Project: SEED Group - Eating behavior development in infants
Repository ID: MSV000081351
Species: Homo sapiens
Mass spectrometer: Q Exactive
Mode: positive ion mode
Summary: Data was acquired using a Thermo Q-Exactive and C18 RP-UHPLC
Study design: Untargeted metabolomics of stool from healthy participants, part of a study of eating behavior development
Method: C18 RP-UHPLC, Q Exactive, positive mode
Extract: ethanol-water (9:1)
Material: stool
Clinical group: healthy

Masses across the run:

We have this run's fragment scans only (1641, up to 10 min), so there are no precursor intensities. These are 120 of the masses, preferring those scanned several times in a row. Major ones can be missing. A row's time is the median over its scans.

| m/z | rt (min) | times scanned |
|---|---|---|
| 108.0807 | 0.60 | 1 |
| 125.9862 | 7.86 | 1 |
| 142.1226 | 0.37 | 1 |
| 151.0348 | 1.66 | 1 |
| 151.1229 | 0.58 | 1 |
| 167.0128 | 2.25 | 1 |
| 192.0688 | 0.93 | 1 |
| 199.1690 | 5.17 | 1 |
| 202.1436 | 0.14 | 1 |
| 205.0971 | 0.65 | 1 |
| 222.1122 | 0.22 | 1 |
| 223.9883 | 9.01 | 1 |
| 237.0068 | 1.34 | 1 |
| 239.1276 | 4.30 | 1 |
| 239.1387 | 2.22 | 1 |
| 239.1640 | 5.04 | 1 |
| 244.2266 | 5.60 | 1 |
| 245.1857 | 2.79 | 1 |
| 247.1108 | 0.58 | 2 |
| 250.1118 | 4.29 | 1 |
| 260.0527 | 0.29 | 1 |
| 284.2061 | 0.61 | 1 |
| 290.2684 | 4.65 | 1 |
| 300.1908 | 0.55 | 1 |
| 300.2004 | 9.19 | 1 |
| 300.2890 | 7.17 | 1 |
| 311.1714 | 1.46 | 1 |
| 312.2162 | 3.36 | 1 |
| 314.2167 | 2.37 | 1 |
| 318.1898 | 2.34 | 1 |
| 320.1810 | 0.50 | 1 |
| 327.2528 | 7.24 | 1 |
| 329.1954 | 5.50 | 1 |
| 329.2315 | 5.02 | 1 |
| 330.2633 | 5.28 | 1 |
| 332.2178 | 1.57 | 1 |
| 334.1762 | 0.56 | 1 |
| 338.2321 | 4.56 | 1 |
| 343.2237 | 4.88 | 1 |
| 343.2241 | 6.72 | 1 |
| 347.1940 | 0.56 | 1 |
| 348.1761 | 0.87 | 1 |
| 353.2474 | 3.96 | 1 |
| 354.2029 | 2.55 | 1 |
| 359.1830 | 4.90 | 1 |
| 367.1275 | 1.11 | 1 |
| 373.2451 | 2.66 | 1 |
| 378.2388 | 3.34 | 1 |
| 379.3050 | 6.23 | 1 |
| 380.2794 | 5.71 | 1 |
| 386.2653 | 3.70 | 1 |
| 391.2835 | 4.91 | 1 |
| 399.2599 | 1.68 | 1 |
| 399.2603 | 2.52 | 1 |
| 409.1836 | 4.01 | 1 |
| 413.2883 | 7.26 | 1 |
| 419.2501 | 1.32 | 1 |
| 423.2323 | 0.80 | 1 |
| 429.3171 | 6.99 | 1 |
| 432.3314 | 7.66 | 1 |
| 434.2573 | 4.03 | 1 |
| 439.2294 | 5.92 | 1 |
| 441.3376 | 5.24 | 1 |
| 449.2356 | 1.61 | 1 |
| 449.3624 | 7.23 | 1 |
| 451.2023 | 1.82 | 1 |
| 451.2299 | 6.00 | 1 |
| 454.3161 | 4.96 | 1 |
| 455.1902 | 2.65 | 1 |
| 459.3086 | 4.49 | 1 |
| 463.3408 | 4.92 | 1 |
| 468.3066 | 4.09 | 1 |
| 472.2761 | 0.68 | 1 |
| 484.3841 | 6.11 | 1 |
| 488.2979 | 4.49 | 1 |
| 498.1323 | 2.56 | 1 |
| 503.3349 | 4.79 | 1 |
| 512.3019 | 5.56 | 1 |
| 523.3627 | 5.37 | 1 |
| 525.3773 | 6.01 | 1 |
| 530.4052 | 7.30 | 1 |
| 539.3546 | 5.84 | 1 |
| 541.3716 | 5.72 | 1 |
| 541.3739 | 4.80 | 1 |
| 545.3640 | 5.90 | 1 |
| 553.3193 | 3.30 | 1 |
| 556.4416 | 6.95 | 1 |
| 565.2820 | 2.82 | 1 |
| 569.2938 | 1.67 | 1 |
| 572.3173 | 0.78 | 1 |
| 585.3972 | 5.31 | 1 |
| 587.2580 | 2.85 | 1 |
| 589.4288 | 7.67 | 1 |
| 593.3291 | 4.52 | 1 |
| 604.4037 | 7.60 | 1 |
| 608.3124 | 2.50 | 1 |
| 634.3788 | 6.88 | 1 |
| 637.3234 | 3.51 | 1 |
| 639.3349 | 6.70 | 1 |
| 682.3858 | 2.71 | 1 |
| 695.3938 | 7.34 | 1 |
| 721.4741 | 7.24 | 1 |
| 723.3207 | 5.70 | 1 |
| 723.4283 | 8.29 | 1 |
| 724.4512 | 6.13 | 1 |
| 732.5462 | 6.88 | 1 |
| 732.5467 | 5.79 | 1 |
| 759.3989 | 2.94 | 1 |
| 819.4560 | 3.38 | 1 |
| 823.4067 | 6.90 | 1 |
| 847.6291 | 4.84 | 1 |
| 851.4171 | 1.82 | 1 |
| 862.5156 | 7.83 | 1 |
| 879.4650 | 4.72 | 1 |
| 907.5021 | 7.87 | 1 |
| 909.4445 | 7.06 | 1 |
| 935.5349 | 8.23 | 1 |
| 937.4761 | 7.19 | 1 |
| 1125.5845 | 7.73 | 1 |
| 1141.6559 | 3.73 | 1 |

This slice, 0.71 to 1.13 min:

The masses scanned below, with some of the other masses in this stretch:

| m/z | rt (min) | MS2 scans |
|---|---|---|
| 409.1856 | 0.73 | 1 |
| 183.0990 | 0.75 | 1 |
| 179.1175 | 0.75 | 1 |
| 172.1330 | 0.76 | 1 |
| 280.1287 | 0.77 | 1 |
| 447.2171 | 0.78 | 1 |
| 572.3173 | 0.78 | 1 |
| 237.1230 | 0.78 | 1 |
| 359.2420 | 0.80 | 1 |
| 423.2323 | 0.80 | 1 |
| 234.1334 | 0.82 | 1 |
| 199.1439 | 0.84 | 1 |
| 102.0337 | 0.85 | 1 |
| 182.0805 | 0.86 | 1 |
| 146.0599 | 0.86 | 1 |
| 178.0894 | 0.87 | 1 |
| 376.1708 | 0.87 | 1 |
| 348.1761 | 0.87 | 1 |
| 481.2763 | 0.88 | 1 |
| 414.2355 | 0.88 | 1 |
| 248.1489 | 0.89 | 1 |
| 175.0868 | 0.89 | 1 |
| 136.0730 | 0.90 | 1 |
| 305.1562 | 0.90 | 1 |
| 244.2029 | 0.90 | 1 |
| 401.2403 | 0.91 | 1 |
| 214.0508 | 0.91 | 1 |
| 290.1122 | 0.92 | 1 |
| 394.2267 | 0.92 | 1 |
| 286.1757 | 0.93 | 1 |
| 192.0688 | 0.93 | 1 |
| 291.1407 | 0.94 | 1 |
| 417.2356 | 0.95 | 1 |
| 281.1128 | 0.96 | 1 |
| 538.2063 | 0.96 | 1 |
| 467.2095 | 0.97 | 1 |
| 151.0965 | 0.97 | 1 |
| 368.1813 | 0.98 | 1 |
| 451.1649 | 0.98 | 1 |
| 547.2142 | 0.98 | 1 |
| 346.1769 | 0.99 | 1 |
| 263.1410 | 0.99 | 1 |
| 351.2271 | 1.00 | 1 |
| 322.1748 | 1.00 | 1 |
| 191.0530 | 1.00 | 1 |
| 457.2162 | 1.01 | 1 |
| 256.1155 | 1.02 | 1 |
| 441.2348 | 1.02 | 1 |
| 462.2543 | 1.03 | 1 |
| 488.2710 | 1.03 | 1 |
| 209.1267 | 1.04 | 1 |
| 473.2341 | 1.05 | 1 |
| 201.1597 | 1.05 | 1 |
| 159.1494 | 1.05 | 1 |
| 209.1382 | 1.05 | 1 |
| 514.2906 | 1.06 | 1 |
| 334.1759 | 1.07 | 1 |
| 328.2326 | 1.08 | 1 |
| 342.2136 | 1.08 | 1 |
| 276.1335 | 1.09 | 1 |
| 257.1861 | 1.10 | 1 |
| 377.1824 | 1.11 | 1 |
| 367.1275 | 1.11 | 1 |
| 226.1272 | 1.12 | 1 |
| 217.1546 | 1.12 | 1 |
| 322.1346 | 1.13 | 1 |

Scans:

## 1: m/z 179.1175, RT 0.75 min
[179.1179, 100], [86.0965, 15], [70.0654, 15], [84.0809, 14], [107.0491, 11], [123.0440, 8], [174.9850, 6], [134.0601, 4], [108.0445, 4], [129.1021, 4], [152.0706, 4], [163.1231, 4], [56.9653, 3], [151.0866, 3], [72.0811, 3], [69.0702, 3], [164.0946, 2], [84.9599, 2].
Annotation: Ion formula C10H15N2O+; adduct and structure open.
Peak assignments:
  m/z 69.0702 C5H9+
  m/z 70.0654 C4H8N+
  m/z 72.0811 C4H10N+
  m/z 84.0809 C5H10N+ loss of C5H5NO
  m/z 86.0965 C5H12N+ loss of C5H3NO
  m/z 107.0491 C7H7O+ loss of C3H8N2
  m/z 108.0445 C6H6NO+ loss of C4H9N
  m/z 129.1021 C6H13N2O+ loss of C4H2
  m/z 134.0601 C8H8NO+ loss of C2H7N
  m/z 151.0866 C8H11N2O+ loss of C2H4
  m/z 164.0946 C9H12N2O+•
  m/z 179.1179 precursor

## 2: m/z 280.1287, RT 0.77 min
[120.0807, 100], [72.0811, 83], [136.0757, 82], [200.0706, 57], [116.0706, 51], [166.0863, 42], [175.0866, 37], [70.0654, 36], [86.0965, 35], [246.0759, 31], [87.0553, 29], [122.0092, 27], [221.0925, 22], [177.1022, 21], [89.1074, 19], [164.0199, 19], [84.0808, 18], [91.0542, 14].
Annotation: [M+H]+ of C13H17N3O4: asparaginyl-phenylalanine, NC(=O)CC(N)C(=O)NC(Cc1ccccc1)C(=O)O, or an isomer much like it.
Peak assignments:
  m/z 70.0654 C4H8N+
  m/z 72.0811 C4H10N+
  m/z 84.0808 C5H10N+
  m/z 86.0965 C5H12N+
  m/z 87.0553 C3H7N2O+
  m/z 89.1074 C4H13N2+
  m/z 91.0542 C7H7+
  m/z 116.0706 C5H10NO2+
  m/z 120.0807 C8H10N+
  m/z 136.0757 C8H10NO+
  m/z 166.0863 C9H12NO2+
  m/z 175.0866 C10H11N2O+
  m/z 177.1022 C10H13N2O+
  m/z 200.0706 C12H10NO2+
  m/z 221.0925 C11H13N2O3+ loss of C2H5NO

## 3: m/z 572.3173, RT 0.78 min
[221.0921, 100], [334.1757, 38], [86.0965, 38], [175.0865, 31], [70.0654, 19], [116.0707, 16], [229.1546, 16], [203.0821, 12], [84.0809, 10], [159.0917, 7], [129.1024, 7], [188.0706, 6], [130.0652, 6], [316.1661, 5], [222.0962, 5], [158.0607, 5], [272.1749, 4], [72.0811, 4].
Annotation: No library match. Formula candidates: C27H46N3O10+ 0.19. By mass alone: 159.0917 C10H11N2+, 130.0652 C9H8N+, 129.1024 C6H13N2O+, 116.0707 C5H10NO2+, 86.0965 C5H12N+, 84.0809 C5H10N+, 70.0654 C4H8N+.

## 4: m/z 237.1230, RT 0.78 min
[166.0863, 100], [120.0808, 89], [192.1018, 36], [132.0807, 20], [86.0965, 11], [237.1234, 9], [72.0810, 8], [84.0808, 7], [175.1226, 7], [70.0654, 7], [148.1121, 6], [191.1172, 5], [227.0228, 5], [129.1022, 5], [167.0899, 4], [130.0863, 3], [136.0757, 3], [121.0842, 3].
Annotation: Ion C12H17N2O3+, likely [M+H]+ of C12H16N2O3; structure open.
Peak assignments:
  m/z 70.0654 C4H8N+
  m/z 72.0810 C4H10N+
  m/z 84.0808 C5H10N+
  m/z 86.0965 C5H12N+
  m/z 120.0808 C8H10N+
  m/z 129.1022 C6H13N2O+
  m/z 132.0807 C9H10N+
  m/z 148.1121 C10H14N+ loss of C2H3NO3
  m/z 166.0863 C9H12NO2+ loss of C3H5NO
  m/z 175.1226 C11H15N2+ loss of CH2O3
  m/z 191.1172 C11H15N2O+ loss of CH2O2
  m/z 192.1018 C11H14NO2+ loss of CH3NO
  m/z 237.1234 precursor

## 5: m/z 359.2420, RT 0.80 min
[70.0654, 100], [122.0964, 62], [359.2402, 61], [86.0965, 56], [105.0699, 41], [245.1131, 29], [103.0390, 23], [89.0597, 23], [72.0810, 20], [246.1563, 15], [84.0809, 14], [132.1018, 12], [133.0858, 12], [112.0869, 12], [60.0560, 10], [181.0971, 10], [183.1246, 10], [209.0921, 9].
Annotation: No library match. Formula: undetermined. By mass alone: 133.0858 C6H13O3+, 132.1018 C6H14NO2+, 122.0964 C8H12N+, 112.0869 C5H10N3+, 105.0699 C8H9+, 103.0390 C4H7O3+, 89.0597 C4H9O2+, 86.0965 C5H12N+, 84.0809 C5H10N+, 72.0810 C4H10N+, 70.0654 C4H8N+.

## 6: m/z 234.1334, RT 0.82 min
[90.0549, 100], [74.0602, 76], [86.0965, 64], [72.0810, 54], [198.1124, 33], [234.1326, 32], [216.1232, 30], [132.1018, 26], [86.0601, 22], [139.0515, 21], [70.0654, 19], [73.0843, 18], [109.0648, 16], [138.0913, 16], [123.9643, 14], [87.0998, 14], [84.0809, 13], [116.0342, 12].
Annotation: Ion C10H20NO5+, likely [M+H]+ of C10H19NO5; structure open.
Peak assignments:
  m/z 70.0654 C4H8N+
  m/z 72.0810 C4H10N+
  m/z 74.0602 C3H8NO+
  m/z 84.0809 C5H10N+
  m/z 86.0601 C4H8NO+
  m/z 86.0965 C5H12N+
  m/z 90.0549 C3H8NO2+
  m/z 109.0648 C7H9O+
  m/z 116.0342 C4H6NO3+
  m/z 132.1018 C6H14NO2+
  m/z 138.0913 C8H12NO+
  m/z 198.1124 C10H16NO3+ loss of 2 H2O
  m/z 216.1232 C10H18NO4+ loss of H2O
  m/z 234.1326 precursor

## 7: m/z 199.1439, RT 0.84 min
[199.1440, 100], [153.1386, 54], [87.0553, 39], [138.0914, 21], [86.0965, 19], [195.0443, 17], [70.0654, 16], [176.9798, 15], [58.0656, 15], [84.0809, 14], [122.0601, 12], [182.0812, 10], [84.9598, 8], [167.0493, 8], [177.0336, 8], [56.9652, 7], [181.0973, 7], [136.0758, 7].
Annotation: Ion formula C10H19N2O2+; adduct and structure open.
Peak assignments:
  m/z 58.0656 C3H8N+
  m/z 70.0654 C4H8N+
  m/z 84.0809 C5H10N+
  m/z 86.0965 C5H12N+
  m/z 87.0553 C3H7N2O+
  m/z 122.0601 C7H8NO+
  m/z 136.0758 C8H10NO+
  m/z 138.0914 C8H12NO+ loss of C2H7NO
  m/z 153.1386 C9H17N2+ loss of CH2O2
  m/z 199.1440 precursor

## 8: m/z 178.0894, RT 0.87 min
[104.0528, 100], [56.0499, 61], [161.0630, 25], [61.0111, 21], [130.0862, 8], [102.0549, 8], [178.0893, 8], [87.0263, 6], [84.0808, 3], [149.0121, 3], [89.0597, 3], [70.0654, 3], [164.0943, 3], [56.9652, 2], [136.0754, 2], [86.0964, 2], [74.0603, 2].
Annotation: C7H15NO2S, seen as [M+H]+. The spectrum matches Methionine ethyl ester, CCOC(=O)C(N)CCSC (MSI level 2).
Peak assignments:
  m/z 56.0499 C3H6N+
  m/z 61.0111 C2H5S+
  m/z 87.0263 C4H7S+ loss of C3H9NO2
  m/z 102.0549 C4H8NO2+ loss of C3H8S
  m/z 104.0528 C4H10NS+ loss of C3H6O2
  m/z 130.0862 C6H12NO2+ loss of CH4S
  m/z 161.0630 C7H13O2S+ loss of NH3
  m/z 178.0893 precursor

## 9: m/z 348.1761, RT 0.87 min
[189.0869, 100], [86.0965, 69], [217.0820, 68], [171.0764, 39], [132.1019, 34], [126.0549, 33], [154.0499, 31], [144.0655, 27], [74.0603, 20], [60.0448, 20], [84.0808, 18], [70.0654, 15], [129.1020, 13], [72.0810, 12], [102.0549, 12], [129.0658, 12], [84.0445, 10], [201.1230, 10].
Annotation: Ion C14H26N3O7+, likely [M+H]+ of C14H25N3O7; structure open.
Peak assignments:
  m/z 60.0448 C2H6NO+
  m/z 70.0654 C4H8N+
  m/z 72.0810 C4H10N+
  m/z 74.0603 C3H8NO+
  m/z 84.0445 C4H6NO+
  m/z 84.0808 C5H10N+
  m/z 86.0965 C5H12N+
  m/z 102.0549 C4H8NO2+
  m/z 126.0549 C6H8NO2+
  m/z 129.0658 C5H9N2O2+
  m/z 129.1020 C6H13N2O+
  m/z 132.1019 C6H14NO2+
  m/z 144.0655 C6H10NO3+
  m/z 154.0499 C7H8NO3+
  m/z 171.0764 C7H11N2O3+
  m/z 189.0869 C7H13N2O4+
  m/z 201.1230 C9H17N2O3+
  m/z 217.0820 C8H13N2O5+

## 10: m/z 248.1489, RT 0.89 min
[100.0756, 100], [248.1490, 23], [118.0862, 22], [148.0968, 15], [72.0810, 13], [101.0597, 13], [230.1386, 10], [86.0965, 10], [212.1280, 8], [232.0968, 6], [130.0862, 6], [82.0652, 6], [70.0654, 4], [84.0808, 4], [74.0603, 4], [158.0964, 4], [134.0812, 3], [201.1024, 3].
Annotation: Ion C11H22NO5+, likely [M+H]+ of C11H21NO5; structure open.
Ranked candidates for C11H21NO5 [M+H]+:
  5-[(2,4-dihydroxy-3,3-dimethylbutanoyl)amino]pentanoic acid, CC(C)(CO)C(O)C(=O)NCCCCC(=O)O (in silico), p=0.14
  CC(O)C(=O)CCNC(=O)C(O)C(C)(C)CO, p=0.03
  not listed, p=0.83
Peak assignments:
  m/z 70.0654 C4H8N+
  m/z 72.0810 C4H10N+
  m/z 82.0652 C5H8N+
  m/z 86.0965 C5H12N+
  m/z 100.0756 C5H10NO+
  m/z 101.0597 C5H9O2+
  m/z 118.0862 C5H12NO2+
  m/z 130.0862 C6H12NO2+
  m/z 148.0968 C6H14NO3+
  m/z 212.1280 C11H18NO3+ loss of 2 H2O
  m/z 230.1386 C11H20NO4+ loss of H2O
  m/z 248.1490 precursor

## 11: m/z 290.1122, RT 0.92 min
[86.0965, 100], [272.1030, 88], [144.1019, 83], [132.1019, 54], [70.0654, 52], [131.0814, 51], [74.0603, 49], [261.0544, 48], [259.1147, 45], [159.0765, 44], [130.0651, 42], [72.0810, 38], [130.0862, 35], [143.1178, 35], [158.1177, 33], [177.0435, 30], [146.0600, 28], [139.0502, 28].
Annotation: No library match. Formula candidates: C14H16N3O4+ 0.73. The first would be C14H15N3O4 as [M+H]+. Assuming C14H16N3O4+: fragment formulas: 272.1030 C14H14N3O3+, 159.0765 C6H11N2O3+, 146.0600 C9H8NO+, 139.0502 C6H7N2O2+, 131.0814 C5H11N2O2+, 130.0862 C6H12NO2+, 130.0651 C9H8N+, 74.0603 C3H8NO+, 72.0810 C4H10N+, 70.0654 C4H8N+. Losses from the precursor: H2O to 272.1030.

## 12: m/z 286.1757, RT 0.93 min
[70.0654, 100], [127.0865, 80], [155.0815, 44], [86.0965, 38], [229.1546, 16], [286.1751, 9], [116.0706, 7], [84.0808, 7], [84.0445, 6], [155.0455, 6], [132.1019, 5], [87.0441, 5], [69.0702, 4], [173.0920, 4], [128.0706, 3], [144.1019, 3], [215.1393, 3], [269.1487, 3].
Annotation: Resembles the [M+H]+ spectrum of diprotin A (CCC(C)C(N)C(=O)N1CCCC1C(=O)NC(C(=O)O)C(C)CC, m/z 342.2387); the precursor differs by -C4H8. So [M+H]+ of C13H23N3O4. The formula is firmer than the structure.
Peak assignments:
  m/z 70.0654 C4H8N+
  m/z 84.0445 C4H6NO+
  m/z 84.0808 C5H10N+
  m/z 86.0965 C5H12N+
  m/z 116.0706 C5H10NO2+
  m/z 127.0865 C6H11N2O+
  m/z 132.1019 C6H14NO2+
  m/z 155.0815 C7H11N2O2+
  m/z 173.0920 C7H13N2O3+
  m/z 229.1546 C11H21N2O3+ loss of C2H3NO
  m/z 286.1751 precursor

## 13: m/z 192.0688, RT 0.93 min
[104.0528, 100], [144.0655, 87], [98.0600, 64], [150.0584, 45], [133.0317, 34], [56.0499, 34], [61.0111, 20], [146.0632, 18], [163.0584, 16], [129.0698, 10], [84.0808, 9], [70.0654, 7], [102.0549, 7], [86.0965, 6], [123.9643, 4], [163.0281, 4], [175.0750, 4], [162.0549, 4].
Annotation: N-acetyl-dl-methionine, C7H13NO3S, [M+H]+, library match (level 2). SMILES CSCCC(N=C(C)O)C(=O)O Could also be CCCC(=O)NC(CS)C(=O)O.
Peak assignments:
  m/z 56.0499 C3H6N+
  m/z 61.0111 C2H5S+
  m/z 98.0600 C5H8NO+ loss of C2H6O2S
  m/z 102.0549 C4H8NO2+ loss of C3H6OS
  m/z 104.0528 C4H10NS+ loss of C3H4O3
  m/z 133.0317 C5H9O2S+ loss of C2H5NO
  m/z 144.0655 C6H10NO3+ loss of CH4S
  m/z 146.0632 C6H12NOS+ loss of CH2O2
  m/z 150.0584 C5H12NO2S+ loss of C2H2O

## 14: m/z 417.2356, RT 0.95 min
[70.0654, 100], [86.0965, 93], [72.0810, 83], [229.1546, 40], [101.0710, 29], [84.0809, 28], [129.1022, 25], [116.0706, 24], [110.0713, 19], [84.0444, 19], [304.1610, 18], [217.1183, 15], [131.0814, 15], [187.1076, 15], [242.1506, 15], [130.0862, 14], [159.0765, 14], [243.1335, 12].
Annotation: Ion C18H33N4O7+, likely [M+H]+ of C18H32N4O7; structure open.
Peak assignments:
  m/z 70.0654 C4H8N+
  m/z 72.0810 C4H10N+
  m/z 84.0444 C4H6NO+
  m/z 84.0809 C5H10N+
  m/z 86.0965 C5H12N+
  m/z 101.0710 C4H9N2O+
  m/z 110.0713 C5H8N3+
  m/z 116.0706 C5H10NO2+
  m/z 129.1022 C6H13N2O+
  m/z 130.0862 C6H12NO2+
  m/z 131.0814 C5H11N2O2+
  m/z 159.0765 C6H11N2O3+
  m/z 187.1076 C8H15N2O3+
  m/z 217.1183 C9H17N2O4+
  m/z 229.1546 C11H21N2O3+
  m/z 242.1506 C11H20N3O3+
  m/z 243.1335 C11H19N2O4+

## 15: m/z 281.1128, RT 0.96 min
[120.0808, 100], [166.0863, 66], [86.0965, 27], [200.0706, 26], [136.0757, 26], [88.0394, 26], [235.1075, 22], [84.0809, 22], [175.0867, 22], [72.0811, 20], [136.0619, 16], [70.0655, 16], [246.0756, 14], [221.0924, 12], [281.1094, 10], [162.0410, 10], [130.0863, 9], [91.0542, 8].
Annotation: Level 3: C13H16N2O5 | [M+H]+ | Asp-Phe or isomer | NC(CC(=O)O)C(O)=NC(Cc1ccccc1)C(=O)O.
Peak assignments:
  m/z 88.0394 C3H6NO2+
  m/z 91.0542 C7H7+
  m/z 120.0808 C8H10N+
  m/z 166.0863 C9H12NO2+
  m/z 175.0867 C10H11N2O+
  m/z 200.0706 C12H10NO2+
  m/z 221.0924 C11H13N2O3+ loss of C2H4O2
  m/z 235.1075 C12H15N2O3+ loss of CH2O2
  m/z 246.0756 C13H12NO4+ loss of H2O + NH3

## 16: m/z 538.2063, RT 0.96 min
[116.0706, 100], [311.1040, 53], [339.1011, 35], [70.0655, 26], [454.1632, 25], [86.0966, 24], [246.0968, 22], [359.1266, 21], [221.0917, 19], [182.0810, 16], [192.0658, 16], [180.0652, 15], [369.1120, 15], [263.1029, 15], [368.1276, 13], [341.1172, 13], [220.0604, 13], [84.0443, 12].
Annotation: Ion C21H36N3O11S+, likely [M+H]+ of C21H35N3O11S; structure open.
Ranked candidates for C21H35N3O11S [M+H]+:
  CSCCC(NC(=O)C(CCC(=O)O)NCC(=O)C(O)C(O)C(O)CO)C(=O)N1CCCC1C(=O)O (in silico), p=0.21
  not listed, p=0.79
Peak assignments:
  m/z 70.0655 C4H8N+
  m/z 84.0443 C4H6NO+
  m/z 86.0966 C5H12N+
  m/z 116.0706 C5H10NO2+
  m/z 180.0652 C9H10NO3+
  m/z 182.0810 C9H12NO3+
  m/z 192.0658 C10H10NO3+
  m/z 220.0604 C11H10NO4+
  m/z 221.0917 C11H13N2O3+
  m/z 246.0968 C10H16NO6+
  m/z 263.1029 C13H15N2O4+
  m/z 341.1172 C15H21N2O5S+
  m/z 359.1266 C15H23N2O6S+
  m/z 368.1276 C18H24O6S+•
  m/z 454.1632 C20H28N3O7S+

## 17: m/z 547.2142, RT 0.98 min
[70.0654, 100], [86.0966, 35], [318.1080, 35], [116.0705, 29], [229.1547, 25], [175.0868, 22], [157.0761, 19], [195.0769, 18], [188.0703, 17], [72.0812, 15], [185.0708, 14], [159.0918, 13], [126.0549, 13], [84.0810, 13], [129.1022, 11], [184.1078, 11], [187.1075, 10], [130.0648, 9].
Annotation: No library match. Formula: undetermined. By mass alone: 159.0918 C10H11N2+, 157.0761 C10H9N2+, 130.0648 C9H8N+, 129.1022 C6H13N2O+, 126.0549 C6H8NO2+, 116.0705 C5H10NO2+, 86.0966 C5H12N+, 84.0810 C5H10N+, 72.0812 C4H10N+, 70.0654 C4H8N+.

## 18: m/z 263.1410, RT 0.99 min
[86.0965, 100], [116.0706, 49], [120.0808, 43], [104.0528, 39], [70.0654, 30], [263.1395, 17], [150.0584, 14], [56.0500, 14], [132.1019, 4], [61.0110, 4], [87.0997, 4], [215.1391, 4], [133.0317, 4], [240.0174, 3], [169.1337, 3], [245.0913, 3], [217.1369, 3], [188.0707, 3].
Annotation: Ion formula C11H23N2O3S+; adduct and structure open.
Peak assignments:
  m/z 56.0500 C3H6N+
  m/z 61.0110 C2H5S+
  m/z 70.0654 C4H8N+
  m/z 86.0965 C5H12N+
  m/z 104.0528 C4H10NS+
  m/z 116.0706 C5H10NO2+
  m/z 120.0808 C8H10N+
  m/z 132.1019 C6H14NO2+
  m/z 150.0584 C5H12NO2S+
  m/z 263.1395 precursor

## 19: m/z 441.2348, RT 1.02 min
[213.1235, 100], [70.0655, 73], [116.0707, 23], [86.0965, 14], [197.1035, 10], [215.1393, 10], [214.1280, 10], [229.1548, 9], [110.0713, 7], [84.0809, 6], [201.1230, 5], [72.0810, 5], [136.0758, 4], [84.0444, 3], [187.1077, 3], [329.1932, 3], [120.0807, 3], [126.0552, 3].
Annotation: Ion C20H33N4O7+, likely [M+H]+ of C20H32N4O7; structure open.
Peak assignments:
  m/z 70.0655 C4H8N+
  m/z 72.0810 C4H10N+
  m/z 84.0809 C5H10N+
  m/z 86.0965 C5H12N+
  m/z 110.0713 C5H8N3+
  m/z 116.0707 C5H10NO2+
  m/z 136.0758 C8H10NO+
  m/z 197.1035 C8H13N4O2+
  m/z 201.1230 C9H17N2O3+
  m/z 213.1235 C10H17N2O3+
  m/z 215.1393 C10H19N2O3+
  m/z 229.1548 C11H21N2O3+

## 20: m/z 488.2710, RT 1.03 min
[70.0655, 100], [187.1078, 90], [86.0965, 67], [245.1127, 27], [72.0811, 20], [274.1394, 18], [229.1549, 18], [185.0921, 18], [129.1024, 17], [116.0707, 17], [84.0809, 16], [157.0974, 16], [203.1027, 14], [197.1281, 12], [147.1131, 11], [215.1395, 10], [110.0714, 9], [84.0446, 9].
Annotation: Best ion formula, uncertain: C21H38N5O8+.
Peak assignments:
  m/z 70.0655 C4H8N+
  m/z 72.0811 C4H10N+
  m/z 84.0446 C4H6NO+
  m/z 84.0809 C5H10N+
  m/z 86.0965 C5H12N+
  m/z 110.0714 C5H8N3+
  m/z 116.0707 C5H10NO2+
  m/z 129.1024 C6H13N2O+
  m/z 147.1131 C6H15N2O2+
  m/z 157.0974 C7H13N2O2+
  m/z 185.0921 C8H13N2O3+
  m/z 187.1078 C8H15N2O3+
  m/z 197.1281 C10H17N2O2+
  m/z 203.1027 C8H15N2O4+
  m/z 215.1395 C10H19N2O3+
  m/z 229.1549 C11H21N2O3+
  m/z 245.1127 C10H17N2O5+
  m/z 274.1394 C11H20N3O5+

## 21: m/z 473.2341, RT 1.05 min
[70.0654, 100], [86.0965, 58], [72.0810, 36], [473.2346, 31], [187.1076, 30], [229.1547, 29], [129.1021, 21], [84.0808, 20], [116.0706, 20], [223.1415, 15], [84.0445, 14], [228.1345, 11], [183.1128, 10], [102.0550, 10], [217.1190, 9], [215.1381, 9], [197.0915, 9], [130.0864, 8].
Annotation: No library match. Formula candidates: C18H37N2O12+ 0.21. By mass alone: 130.0864 C6H12NO2+, 129.1021 C6H13N2O+, 116.0706 C5H10NO2+, 102.0550 C4H8NO2+, 86.0965 C5H12N+, 84.0808 C5H10N+, 84.0445 C4H6NO+, 72.0810 C4H10N+, 70.0654 C4H8N+.

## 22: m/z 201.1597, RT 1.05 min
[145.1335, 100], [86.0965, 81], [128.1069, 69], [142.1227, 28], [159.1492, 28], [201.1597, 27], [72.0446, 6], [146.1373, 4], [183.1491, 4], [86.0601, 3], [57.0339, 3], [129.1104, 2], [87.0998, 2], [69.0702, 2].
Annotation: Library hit: CCC(=O)NCCCCCNC(C)=O; C10H20N2O2; [M+H]+.
Peak assignments:
  m/z 57.0339 C3H5O+
  m/z 69.0702 C5H9+
  m/z 72.0446 C3H6NO+
  m/z 86.0601 C4H8NO+
  m/z 86.0965 C5H12N+
  m/z 128.1069 C7H14NO+ loss of C3H7NO
  m/z 142.1227 C8H16NO+ loss of C2H5NO
  m/z 145.1335 C7H17N2O+ loss of C3H4O
  m/z 159.1492 C8H19N2O+ loss of C2H2O
  m/z 183.1491 C10H19N2O+ loss of H2O
  m/z 201.1597 precursor

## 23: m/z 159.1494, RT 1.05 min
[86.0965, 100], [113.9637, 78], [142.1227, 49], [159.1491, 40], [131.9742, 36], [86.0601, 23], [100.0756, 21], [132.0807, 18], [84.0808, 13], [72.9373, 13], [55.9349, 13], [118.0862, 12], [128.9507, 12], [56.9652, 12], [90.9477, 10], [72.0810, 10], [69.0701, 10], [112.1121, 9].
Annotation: Level 2: C3:0 Cadaverine | C8H18N2O | [M+H]+ | CCC(=O)NCCCCCN.
Peak assignments:
  m/z 69.0701 C5H9+ loss of C3H10N2O
  m/z 72.0810 C4H10N+ loss of C4H9NO
  m/z 84.0808 C5H10N+ loss of C3H9NO
  m/z 86.0601 C4H8NO+ loss of C4H11N
  m/z 86.0965 C5H12N+ loss of C3H7NO
  m/z 100.0756 C5H10NO+ loss of C3H9N
  m/z 112.1121 C7H14N+ loss of CH5NO
  m/z 142.1227 C8H16NO+ loss of NH3
  m/z 159.1491 precursor

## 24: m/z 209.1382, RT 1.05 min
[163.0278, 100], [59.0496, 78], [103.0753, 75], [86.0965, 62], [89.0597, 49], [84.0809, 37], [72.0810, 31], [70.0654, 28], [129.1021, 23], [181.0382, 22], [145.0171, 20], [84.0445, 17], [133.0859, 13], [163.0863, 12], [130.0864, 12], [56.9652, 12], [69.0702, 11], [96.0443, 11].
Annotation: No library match. Formula: undetermined. By mass alone: 133.0859 C6H13O3+, 130.0864 C6H12NO2+, 129.1021 C6H13N2O+, 103.0753 C5H11O2+, 96.0443 C5H6NO+, 89.0597 C4H9O2+, 86.0965 C5H12N+, 84.0809 C5H10N+, 84.0445 C4H6NO+, 72.0810 C4H10N+, 70.0654 C4H8N+, 59.0496 C3H7O+.

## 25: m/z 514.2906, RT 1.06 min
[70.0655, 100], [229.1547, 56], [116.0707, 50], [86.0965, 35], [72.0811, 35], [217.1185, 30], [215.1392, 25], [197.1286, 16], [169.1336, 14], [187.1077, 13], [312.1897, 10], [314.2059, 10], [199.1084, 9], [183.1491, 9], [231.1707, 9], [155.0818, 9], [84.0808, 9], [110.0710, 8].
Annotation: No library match. Formula candidates: C28H40N3O6+ 0.23. By mass alone: 169.1336 C9H17N2O+, 155.0818 C7H11N2O2+, 116.0707 C5H10NO2+, 110.0710 C5H8N3+, 86.0965 C5H12N+, 84.0808 C5H10N+, 72.0811 C4H10N+, 70.0655 C4H8N+.

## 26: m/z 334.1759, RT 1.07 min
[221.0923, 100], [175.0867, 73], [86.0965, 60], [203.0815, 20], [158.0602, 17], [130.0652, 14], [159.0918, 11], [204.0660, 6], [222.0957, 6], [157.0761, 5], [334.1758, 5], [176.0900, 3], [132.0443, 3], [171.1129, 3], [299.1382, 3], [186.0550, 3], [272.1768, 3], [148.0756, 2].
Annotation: Ion C17H24N3O4+, likely [M+H]+ of C17H23N3O4; structure open.
Ranked candidates for C17H23N3O4 [M+H]+:
  CC(C)CC(N)C(=O)NC(CC1C(=O)Nc2ccccc21)C(=O)O (in silico), p=0.11
  not listed, p=0.89
Peak assignments:
  m/z 86.0965 C5H12N+
  m/z 130.0652 C9H8N+
  m/z 157.0761 C10H9N2+
  m/z 158.0602 C10H8NO+
  m/z 159.0918 C10H11N2+
  m/z 175.0867 C10H11N2O+
  m/z 203.0815 C11H11N2O2+
  m/z 204.0660 C11H10NO3+
  m/z 221.0923 C11H13N2O3+
  m/z 334.1758 precursor

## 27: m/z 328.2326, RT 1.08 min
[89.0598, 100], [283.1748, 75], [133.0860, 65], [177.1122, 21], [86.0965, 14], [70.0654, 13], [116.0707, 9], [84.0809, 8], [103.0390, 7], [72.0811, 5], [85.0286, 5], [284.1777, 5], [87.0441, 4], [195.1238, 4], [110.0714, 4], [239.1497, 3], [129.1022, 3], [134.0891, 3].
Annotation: Ion C14H34NO7+, likely [M+NH4]+ of C14H30O7; structure open.
Ranked candidates for C14H30O7 [M+NH4]+:
  CCOCCOCCOCCOCCOCCOCCO, p=0.54
  not listed, p=0.46
Peak assignments:
  m/z 85.0286 C4H5O2+
  m/z 89.0598 C4H9O2+
  m/z 103.0390 C4H7O3+
  m/z 133.0860 C6H13O3+
  m/z 177.1122 C8H17O4+
  m/z 283.1748 C12H27O7+ loss of C2H7N

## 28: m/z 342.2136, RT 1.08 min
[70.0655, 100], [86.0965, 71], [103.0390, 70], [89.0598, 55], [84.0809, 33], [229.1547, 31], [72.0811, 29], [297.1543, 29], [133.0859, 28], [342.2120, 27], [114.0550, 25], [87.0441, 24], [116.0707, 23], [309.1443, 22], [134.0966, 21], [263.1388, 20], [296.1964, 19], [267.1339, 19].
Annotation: Best ion formula, uncertain: C14H32NO8+.
Peak assignments:
  m/z 87.0441 C4H7O2+
  m/z 89.0598 C4H9O2+
  m/z 103.0390 C4H7O3+
  m/z 133.0859 C6H13O3+
  m/z 297.1543 C12H25O8+ loss of C2H7N
  m/z 342.2120 precursor

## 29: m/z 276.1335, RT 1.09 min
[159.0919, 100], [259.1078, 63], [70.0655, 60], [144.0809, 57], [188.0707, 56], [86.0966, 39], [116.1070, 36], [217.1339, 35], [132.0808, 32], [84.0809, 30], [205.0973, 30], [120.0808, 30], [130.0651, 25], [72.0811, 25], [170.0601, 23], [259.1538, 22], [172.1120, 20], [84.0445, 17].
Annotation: Tentatively tryptophylalanine, CC(NC(=O)C(N)Cc1c[nH]c2ccccc12)C(=O)O or a related isomer (C14H17N3O3, [M+H]+).
Peak assignments:
  m/z 70.0655 C4H8N+
  m/z 72.0811 C4H10N+
  m/z 84.0445 C4H6NO+
  m/z 84.0809 C5H10N+
  m/z 86.0966 C5H12N+
  m/z 116.1070 C6H14NO+
  m/z 120.0808 C8H10N+
  m/z 130.0651 C9H8N+
  m/z 132.0808 C9H10N+
  m/z 144.0809 C10H10N+
  m/z 159.0919 C10H11N2+
  m/z 170.0601 C11H8NO+
  m/z 172.1120 C12H14N+
  m/z 188.0707 C11H10NO2+ loss of C3H8N2O
  m/z 205.0973 C11H13N2O2+ loss of C3H5NO
  m/z 217.1339 C13H17N2O+ loss of CHNO2
  m/z 259.1078 C14H15N2O3+ loss of NH3

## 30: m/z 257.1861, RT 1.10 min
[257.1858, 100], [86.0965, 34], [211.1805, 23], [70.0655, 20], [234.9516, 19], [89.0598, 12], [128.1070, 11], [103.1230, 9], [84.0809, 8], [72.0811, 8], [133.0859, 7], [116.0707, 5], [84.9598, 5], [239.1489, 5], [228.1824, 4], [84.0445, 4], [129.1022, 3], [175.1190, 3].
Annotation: Ion C13H25N2O3+, likely [M+H]+ of C13H24N2O3; structure open.
Peak assignments:
  m/z 70.0655 C4H8N+
  m/z 72.0811 C4H10N+
  m/z 84.0445 C4H6NO+
  m/z 84.0809 C5H10N+
  m/z 86.0965 C5H12N+
  m/z 103.1230 C5H15N2+
  m/z 116.0707 C5H10NO2+
  m/z 128.1070 C7H14NO+
  m/z 129.1022 C6H13N2O+
  m/z 211.1805 C12H23N2O+ loss of CH2O2
  m/z 257.1858 precursor

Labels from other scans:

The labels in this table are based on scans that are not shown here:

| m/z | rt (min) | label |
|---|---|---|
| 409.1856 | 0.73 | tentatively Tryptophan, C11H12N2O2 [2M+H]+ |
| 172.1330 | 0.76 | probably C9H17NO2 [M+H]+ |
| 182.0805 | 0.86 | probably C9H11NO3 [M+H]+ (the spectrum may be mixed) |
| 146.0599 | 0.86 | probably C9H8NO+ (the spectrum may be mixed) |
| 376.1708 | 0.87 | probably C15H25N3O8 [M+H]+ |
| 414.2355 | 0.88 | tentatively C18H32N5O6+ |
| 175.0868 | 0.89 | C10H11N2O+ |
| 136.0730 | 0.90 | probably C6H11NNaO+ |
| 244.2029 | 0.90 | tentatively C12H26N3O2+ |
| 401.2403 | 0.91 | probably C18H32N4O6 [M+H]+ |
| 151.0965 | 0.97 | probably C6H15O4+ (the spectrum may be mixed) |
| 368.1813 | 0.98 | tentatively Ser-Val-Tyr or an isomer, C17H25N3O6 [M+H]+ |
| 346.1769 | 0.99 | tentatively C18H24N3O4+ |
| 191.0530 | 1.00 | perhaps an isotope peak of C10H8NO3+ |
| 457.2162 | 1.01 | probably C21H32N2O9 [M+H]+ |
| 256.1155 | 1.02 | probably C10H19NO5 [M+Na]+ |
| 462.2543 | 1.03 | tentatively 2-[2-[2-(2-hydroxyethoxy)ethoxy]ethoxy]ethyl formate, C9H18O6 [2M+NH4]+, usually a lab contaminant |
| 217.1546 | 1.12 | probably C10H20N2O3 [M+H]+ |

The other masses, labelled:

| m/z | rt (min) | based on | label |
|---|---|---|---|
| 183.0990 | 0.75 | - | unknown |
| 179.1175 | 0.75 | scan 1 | C10H15N2O+ |
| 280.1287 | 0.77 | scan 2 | asparaginyl-phenylalanine or an isomer, C13H17N3O4 [M+H]+ |
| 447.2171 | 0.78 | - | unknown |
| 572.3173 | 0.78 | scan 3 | unknown |
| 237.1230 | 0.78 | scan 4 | probably C12H16N2O3 [M+H]+ |
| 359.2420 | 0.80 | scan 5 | unknown |
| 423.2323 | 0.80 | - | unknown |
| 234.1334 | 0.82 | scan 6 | probably C10H19NO5 [M+H]+ |
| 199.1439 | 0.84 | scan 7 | C10H19N2O2+ |
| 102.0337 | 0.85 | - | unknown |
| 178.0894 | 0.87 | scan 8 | putatively Methionine ethyl ester, C7H15NO2S [M+H]+ |
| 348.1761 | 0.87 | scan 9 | probably C14H25N3O7 [M+H]+ |
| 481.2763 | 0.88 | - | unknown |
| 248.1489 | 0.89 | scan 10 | probably C11H21NO5 [M+H]+ |
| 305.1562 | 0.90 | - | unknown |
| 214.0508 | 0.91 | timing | probably [M+Na]+ of the molecule that gives 192.0688 (putatively N-acetyl-dl-methionine or an isomer) |
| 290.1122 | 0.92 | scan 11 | unknown |
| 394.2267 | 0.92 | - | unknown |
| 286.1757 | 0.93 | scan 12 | probably C13H23N3O4 [M+H]+ |
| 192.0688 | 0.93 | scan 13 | putatively N-acetyl-dl-methionine or an isomer, C7H13NO3S [M+H]+ |
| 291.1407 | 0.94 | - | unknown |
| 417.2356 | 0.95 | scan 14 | probably C18H32N4O7 [M+H]+ |
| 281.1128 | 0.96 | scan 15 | tentatively Asp-Phe or an isomer, C13H16N2O5 [M+H]+ |
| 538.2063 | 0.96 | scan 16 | probably C21H35N3O11S [M+H]+ |
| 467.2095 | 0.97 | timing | probably [2M+Na]+ of the molecule that gives 462.2543 (C9H18O6), usually a lab contaminant |
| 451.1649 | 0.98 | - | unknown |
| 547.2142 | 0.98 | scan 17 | unknown |
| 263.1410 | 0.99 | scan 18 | C11H23N2O3S+ |
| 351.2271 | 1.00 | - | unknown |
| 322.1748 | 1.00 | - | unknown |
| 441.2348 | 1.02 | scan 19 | probably C20H32N4O7 [M+H]+ |
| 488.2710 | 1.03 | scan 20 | tentatively C21H38N5O8+ |
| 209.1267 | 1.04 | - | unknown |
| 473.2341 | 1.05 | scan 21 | unknown |
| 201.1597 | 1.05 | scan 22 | putatively CCC(=O)NCCCCCNC(C)=O, C10H20N2O2 [M+H]+ |
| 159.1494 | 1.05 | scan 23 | putatively C3:0 Cadaverine, C8H18N2O [M+H]+ |
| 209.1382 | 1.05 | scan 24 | unknown |
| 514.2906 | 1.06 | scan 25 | unknown |
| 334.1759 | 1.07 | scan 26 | probably C17H23N3O4 [M+H]+ |
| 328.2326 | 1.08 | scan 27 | probably C14H30O7 [M+NH4]+ |
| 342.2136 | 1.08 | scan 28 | tentatively C14H32NO8+ |
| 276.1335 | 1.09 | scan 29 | tentatively tryptophylalanine or an isomer, C14H17N3O3 [M+H]+ |
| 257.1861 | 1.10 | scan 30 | probably C13H24N2O3 [M+H]+ |
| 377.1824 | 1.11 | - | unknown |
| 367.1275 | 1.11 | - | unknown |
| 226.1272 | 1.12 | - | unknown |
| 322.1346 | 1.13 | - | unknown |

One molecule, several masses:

- At 0.93 min, 2 masses probably come from one molecule, putatively N-acetyl-dl-methionine or an isomer (C7H13NO3S): 192.0688 [M+H]+ and 214.0508 [M+Na]+.
- At 1.03 min, 2 masses probably come from one molecule, tentatively 2-[2-[2-(2-hydroxyethoxy)ethoxy]ethoxy]ethyl formate (C9H18O6), usually a lab contaminant: 462.2543 [2M+NH4]+ and 467.2095 [2M+Na]+.